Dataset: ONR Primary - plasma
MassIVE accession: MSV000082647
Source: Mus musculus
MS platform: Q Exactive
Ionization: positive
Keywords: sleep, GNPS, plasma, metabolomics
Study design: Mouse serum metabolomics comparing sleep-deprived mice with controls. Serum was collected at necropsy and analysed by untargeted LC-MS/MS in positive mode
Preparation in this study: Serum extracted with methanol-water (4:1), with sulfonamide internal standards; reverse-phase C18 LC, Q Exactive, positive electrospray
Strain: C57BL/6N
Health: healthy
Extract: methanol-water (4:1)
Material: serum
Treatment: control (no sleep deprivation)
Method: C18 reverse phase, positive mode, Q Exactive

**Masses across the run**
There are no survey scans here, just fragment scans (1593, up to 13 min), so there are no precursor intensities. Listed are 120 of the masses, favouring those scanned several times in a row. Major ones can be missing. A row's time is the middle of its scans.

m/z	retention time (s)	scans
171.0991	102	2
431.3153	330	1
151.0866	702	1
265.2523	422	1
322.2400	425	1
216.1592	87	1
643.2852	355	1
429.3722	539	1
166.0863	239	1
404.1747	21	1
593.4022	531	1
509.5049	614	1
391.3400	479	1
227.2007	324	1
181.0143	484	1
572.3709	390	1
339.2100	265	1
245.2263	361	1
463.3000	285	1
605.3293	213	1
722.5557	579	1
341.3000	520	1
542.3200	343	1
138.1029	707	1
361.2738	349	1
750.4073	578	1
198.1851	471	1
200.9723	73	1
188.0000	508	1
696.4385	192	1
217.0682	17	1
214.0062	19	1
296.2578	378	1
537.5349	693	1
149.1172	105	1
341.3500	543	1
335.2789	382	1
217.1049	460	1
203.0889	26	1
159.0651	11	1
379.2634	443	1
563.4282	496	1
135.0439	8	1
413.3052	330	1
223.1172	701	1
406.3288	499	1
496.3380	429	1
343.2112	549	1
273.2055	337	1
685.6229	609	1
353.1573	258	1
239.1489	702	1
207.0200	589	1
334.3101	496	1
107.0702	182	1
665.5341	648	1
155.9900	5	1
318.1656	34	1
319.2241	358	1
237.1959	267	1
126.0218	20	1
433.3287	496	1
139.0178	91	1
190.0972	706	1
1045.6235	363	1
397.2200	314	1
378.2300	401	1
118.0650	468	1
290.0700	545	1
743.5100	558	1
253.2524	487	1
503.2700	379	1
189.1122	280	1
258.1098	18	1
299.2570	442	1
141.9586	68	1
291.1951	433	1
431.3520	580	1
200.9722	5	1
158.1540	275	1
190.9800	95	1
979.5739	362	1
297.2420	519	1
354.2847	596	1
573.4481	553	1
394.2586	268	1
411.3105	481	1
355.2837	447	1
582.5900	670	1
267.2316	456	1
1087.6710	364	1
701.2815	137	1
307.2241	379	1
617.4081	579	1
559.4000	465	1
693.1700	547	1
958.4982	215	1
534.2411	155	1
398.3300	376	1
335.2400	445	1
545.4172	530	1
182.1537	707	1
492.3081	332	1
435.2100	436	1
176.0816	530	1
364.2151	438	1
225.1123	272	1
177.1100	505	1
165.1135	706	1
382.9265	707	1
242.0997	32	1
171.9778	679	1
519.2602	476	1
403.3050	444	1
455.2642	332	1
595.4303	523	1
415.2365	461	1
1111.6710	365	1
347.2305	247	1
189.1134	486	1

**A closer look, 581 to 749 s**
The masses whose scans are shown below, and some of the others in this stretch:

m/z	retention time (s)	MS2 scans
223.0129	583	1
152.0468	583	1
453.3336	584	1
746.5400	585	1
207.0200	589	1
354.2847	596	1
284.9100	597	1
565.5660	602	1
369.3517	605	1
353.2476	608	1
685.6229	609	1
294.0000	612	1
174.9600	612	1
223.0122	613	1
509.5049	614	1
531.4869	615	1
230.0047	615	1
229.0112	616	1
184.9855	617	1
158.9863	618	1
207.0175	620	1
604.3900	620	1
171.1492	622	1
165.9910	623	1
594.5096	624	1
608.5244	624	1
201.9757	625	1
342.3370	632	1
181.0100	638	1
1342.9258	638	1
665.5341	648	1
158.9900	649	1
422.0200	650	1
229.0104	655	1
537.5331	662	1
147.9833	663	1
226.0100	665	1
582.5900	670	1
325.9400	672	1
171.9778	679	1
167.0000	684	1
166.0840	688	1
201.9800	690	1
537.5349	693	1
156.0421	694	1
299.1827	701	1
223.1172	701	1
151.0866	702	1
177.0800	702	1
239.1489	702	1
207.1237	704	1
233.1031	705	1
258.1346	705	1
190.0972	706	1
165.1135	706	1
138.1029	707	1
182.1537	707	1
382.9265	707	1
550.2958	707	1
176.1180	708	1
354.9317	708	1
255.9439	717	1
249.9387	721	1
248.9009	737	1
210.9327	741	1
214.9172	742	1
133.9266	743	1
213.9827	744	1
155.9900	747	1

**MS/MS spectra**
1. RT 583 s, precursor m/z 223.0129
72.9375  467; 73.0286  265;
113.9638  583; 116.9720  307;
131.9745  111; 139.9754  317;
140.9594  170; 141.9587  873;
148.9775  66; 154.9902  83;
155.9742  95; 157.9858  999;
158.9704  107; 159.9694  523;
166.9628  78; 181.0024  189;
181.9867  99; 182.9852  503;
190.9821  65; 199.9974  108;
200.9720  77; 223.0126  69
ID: Reads as inorganic or metal-containing ion.

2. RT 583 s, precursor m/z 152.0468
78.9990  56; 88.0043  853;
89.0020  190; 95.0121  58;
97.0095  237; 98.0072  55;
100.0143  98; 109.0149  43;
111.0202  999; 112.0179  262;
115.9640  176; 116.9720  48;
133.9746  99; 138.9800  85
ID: Tentative composition C6H11KNO+. This ion alone may not settle the call. Much of the strong signal is not assigned to this ion.

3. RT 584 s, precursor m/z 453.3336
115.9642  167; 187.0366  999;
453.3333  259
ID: Tentative composition C28H46NaO3+. This ion alone may not settle the call.
Annotated peaks: 187.0366: C9H8NaO3+; 453.3333: precursor

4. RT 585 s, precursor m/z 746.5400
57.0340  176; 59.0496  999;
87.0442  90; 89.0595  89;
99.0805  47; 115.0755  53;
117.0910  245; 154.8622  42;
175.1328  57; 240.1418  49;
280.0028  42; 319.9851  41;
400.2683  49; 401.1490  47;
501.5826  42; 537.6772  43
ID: Small ions: 117.0910 C6H13O2+, 115.0755 C6H11O2+, 89.0595 C4H9O2+, 87.0442 C4H7O2+, 59.0496 C3H7O+, 57.0340 C3H5O+.

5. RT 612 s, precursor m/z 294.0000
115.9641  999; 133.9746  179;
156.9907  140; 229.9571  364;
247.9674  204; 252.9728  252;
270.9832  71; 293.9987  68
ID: Reads as inorganic or metal-containing ion.

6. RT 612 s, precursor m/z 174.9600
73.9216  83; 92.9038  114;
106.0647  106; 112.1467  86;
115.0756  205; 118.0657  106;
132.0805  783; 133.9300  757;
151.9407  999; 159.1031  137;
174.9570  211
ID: Reads as inorganic or metal-containing ion.

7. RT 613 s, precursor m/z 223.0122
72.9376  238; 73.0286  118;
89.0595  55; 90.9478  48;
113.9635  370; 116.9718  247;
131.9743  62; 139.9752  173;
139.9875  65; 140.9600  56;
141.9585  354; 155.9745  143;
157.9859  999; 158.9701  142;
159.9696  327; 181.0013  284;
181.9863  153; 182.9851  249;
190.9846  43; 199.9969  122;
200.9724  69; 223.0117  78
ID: Reads as inorganic or metal-containing ion.

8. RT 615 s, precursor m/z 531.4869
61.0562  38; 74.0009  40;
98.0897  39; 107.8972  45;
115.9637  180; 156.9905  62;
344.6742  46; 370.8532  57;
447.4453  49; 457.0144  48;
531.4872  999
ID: Ion formula C32H64N2NaO2+; adduct and structure open. This ion alone may not settle the call.

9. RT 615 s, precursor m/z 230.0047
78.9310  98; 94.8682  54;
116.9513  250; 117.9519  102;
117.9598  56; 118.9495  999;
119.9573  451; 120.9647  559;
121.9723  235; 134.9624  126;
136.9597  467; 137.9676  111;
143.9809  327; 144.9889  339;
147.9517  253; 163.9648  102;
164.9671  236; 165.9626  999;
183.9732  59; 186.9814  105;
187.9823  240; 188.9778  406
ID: Reads as inorganic or metal-containing ion.

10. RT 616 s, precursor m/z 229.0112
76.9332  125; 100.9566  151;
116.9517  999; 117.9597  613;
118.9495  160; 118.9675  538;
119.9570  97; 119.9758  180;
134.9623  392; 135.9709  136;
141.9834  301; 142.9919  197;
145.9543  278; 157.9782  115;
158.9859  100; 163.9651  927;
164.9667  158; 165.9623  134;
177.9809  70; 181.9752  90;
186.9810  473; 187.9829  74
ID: Reads as inorganic or metal-containing ion.

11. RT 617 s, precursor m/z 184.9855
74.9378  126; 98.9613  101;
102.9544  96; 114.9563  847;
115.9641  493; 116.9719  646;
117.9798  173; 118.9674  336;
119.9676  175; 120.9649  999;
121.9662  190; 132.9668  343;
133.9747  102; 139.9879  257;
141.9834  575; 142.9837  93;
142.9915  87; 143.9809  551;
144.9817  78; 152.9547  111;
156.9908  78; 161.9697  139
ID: Reads as inorganic or metal-containing ion.

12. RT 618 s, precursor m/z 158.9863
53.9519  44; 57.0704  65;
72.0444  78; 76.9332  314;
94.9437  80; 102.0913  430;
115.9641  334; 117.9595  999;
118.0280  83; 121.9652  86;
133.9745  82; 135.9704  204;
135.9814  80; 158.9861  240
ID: Reads as inorganic or metal-containing ion.

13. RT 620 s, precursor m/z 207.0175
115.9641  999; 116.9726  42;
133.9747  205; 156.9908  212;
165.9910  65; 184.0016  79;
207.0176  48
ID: Reads as inorganic or metal-containing ion.

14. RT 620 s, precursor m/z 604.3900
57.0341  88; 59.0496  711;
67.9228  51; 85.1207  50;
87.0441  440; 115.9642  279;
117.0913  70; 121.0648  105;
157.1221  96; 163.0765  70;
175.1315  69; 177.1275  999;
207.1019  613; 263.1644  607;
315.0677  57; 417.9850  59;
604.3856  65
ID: Small ions: 157.1221 C9H17O2+, 121.0648 C8H9O+, 117.0913 C6H13O2+, 87.0441 C4H7O2+, 59.0496 C3H7O+, 57.0341 C3H5O+.

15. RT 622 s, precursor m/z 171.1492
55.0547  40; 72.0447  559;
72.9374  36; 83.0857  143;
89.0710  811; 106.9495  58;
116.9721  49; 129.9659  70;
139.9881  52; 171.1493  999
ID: Tentatively 3-Cyclohexyl-1,1-dimethylurea, CN(C)C(=O)NC1CCCCC1 (C9H18N2O, [M+H]+).
Annotated peaks: 55.0547: C4H7+; 72.0447: C3H6NO+; 83.0857: C6H11+; 89.0710: C3H9N2O+; 171.1493: precursor
Ranked candidates for C9H18N2O [M+H]+: 0.57 3-Cyclohexyl-1,1-dimethylurea, CN(C)C(=O)NC1CCCCC1; 0.43 other

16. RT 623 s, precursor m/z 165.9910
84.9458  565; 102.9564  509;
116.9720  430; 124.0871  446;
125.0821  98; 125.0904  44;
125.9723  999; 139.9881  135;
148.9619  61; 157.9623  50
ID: Reads as inorganic or metal-containing ion.

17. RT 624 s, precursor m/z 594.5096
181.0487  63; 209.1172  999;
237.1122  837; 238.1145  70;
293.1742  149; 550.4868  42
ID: Tentative formulas, best first: C36H68NO5+, score 0.59. If C36H68NO5+: fragment formulas: 293.1742 C17H25O4+, 237.1122 C13H17O4+, 209.1172 C12H17O3+, 181.0487 C9H9O4+.

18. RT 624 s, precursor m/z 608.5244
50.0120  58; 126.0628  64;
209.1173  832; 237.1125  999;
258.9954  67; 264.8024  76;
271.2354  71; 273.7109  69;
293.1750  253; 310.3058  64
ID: Tentative composition C37H70NO5+.
Annotated peaks: 209.1173: C12H17O3+; 237.1125: C13H17O4+; 293.1750: C17H25O4+

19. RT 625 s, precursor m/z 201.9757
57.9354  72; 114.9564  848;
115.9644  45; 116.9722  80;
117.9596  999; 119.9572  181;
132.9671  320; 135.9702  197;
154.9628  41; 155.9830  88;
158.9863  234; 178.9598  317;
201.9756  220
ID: Reads as inorganic or metal-containing ion.

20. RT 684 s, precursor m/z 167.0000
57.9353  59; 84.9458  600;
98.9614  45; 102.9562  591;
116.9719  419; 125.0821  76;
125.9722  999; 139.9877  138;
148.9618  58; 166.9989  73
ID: Reads as inorganic or metal-containing ion.

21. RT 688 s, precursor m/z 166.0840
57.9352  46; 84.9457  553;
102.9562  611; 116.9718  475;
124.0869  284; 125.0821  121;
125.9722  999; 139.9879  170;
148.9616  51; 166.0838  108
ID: Small ions: 125.0821 C5H9N4+, 124.0869 C6H10N3+.

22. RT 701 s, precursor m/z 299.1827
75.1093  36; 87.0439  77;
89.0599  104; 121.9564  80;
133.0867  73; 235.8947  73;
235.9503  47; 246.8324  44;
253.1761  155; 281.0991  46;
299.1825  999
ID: Small ions: 89.0599 C4H9O2+, 87.0439 C4H7O2+. Commonly read as 89.0599 (polyethylene glycol unit), though other structures fit.

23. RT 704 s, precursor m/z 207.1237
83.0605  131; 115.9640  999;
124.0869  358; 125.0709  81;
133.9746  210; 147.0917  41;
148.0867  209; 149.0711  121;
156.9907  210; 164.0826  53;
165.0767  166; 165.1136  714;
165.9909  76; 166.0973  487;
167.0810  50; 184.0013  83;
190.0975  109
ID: Ion formula C10H15N4O+; adduct and structure open.
Annotated peaks: 83.0605: C4H7N2+; 124.0869: C6H10N3+; 125.0709: C6H9N2O+; 147.0917: C9H11N2+; 148.0867: C8H10N3+; 149.0711: C8H9N2O+; 164.0826: C8H10N3O+; 165.0767: C7H9N4O+; 165.1136: C8H13N4+; 166.0973: C8H12N3O+; 190.0975: C10H12N3O+

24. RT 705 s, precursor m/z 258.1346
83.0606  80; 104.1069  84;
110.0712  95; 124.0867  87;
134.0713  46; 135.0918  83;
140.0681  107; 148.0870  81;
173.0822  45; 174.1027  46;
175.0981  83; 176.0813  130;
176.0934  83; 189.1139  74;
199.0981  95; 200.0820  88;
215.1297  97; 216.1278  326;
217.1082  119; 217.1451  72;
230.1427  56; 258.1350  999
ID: Mass differences fit HNCO to 215.1297. Small ions: 174.1027 C10H12N3+, 173.0822 C9H9N4+, 148.0870 C8H10N3+, 135.0918 C8H11N2+, 134.0713 C7H8N3+, 124.0867 C6H10N3+, 110.0712 C5H8N3+, 104.1069 C5H14NO+, 83.0606 C4H7N2+. Commonly read as 110.0712 (histidine immonium), 104.1069 (choline), though other structures fit.

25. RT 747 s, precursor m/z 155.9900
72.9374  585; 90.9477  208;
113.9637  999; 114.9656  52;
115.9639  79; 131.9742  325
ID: Reads as inorganic or metal-containing ion.

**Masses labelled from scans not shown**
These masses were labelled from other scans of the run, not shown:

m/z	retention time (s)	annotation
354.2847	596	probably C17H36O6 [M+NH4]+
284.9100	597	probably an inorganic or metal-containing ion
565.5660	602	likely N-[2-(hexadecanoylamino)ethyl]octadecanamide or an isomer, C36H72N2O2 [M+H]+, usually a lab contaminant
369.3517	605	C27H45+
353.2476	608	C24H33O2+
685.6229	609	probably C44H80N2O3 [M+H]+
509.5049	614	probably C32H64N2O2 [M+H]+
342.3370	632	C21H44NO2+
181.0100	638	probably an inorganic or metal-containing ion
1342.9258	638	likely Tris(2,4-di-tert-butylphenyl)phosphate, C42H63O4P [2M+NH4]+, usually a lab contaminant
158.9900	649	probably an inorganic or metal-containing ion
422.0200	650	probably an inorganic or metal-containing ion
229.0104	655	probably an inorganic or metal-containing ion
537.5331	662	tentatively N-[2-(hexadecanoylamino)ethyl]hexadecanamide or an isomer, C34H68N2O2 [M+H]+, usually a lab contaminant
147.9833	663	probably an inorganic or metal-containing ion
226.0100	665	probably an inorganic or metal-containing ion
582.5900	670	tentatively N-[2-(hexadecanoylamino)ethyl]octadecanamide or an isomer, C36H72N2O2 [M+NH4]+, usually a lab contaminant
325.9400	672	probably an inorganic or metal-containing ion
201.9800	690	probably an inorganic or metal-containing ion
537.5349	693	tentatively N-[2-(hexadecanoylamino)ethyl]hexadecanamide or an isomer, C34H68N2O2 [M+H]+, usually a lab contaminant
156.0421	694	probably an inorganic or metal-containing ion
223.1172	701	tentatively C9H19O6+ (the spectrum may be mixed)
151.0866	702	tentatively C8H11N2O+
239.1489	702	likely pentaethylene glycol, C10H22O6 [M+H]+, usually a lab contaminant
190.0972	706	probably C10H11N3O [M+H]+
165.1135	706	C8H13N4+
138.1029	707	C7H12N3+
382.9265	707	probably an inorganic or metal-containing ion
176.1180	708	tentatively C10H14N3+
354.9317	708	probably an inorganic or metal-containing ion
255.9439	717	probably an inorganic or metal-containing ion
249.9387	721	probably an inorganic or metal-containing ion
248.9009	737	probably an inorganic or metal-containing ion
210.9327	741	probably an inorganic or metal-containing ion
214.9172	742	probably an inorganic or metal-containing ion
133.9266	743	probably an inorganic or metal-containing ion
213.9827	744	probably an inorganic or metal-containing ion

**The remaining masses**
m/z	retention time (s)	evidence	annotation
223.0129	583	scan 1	probably an inorganic or metal-containing ion
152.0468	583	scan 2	tentatively C6H11KNO+ (the spectrum may be mixed)
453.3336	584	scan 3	tentatively C28H46NaO3+
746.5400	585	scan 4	unassigned
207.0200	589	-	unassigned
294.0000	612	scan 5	probably an inorganic or metal-containing ion
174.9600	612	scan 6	probably an inorganic or metal-containing ion
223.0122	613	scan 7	probably an inorganic or metal-containing ion
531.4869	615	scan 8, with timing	probably [M+Na]+ of the molecule that gives 509.5049 (C32H64N2O2)
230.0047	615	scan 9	probably an inorganic or metal-containing ion
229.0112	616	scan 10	probably an inorganic or metal-containing ion
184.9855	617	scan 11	probably an inorganic or metal-containing ion
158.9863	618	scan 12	probably an inorganic or metal-containing ion
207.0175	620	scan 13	probably an inorganic or metal-containing ion
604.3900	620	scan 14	unassigned
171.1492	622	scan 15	tentatively 3-Cyclohexyl-1,1-dimethylurea, C9H18N2O [M+H]+
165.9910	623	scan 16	probably an inorganic or metal-containing ion
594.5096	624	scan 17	unassigned
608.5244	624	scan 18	tentatively C37H70NO5+
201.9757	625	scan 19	probably an inorganic or metal-containing ion
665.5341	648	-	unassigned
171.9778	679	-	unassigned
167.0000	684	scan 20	probably an inorganic or metal-containing ion
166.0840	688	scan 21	unassigned
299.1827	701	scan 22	unassigned
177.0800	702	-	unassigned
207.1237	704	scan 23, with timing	probably [M+NH4]+ of the molecule that gives 190.0972 (C10H11N3O)
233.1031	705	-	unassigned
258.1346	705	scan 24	unassigned
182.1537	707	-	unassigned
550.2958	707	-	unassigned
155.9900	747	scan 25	probably an inorganic or metal-containing ion

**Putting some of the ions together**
- At 614 s, 2 masses probably come from one molecule, C32H64N2O2: 509.5049 [M+H]+ and 531.4869 [M+Na]+.
- At 706 s, 2 masses probably come from one molecule, C10H11N3O: 190.0972 [M+H]+ and 207.1237 [M+NH4]+.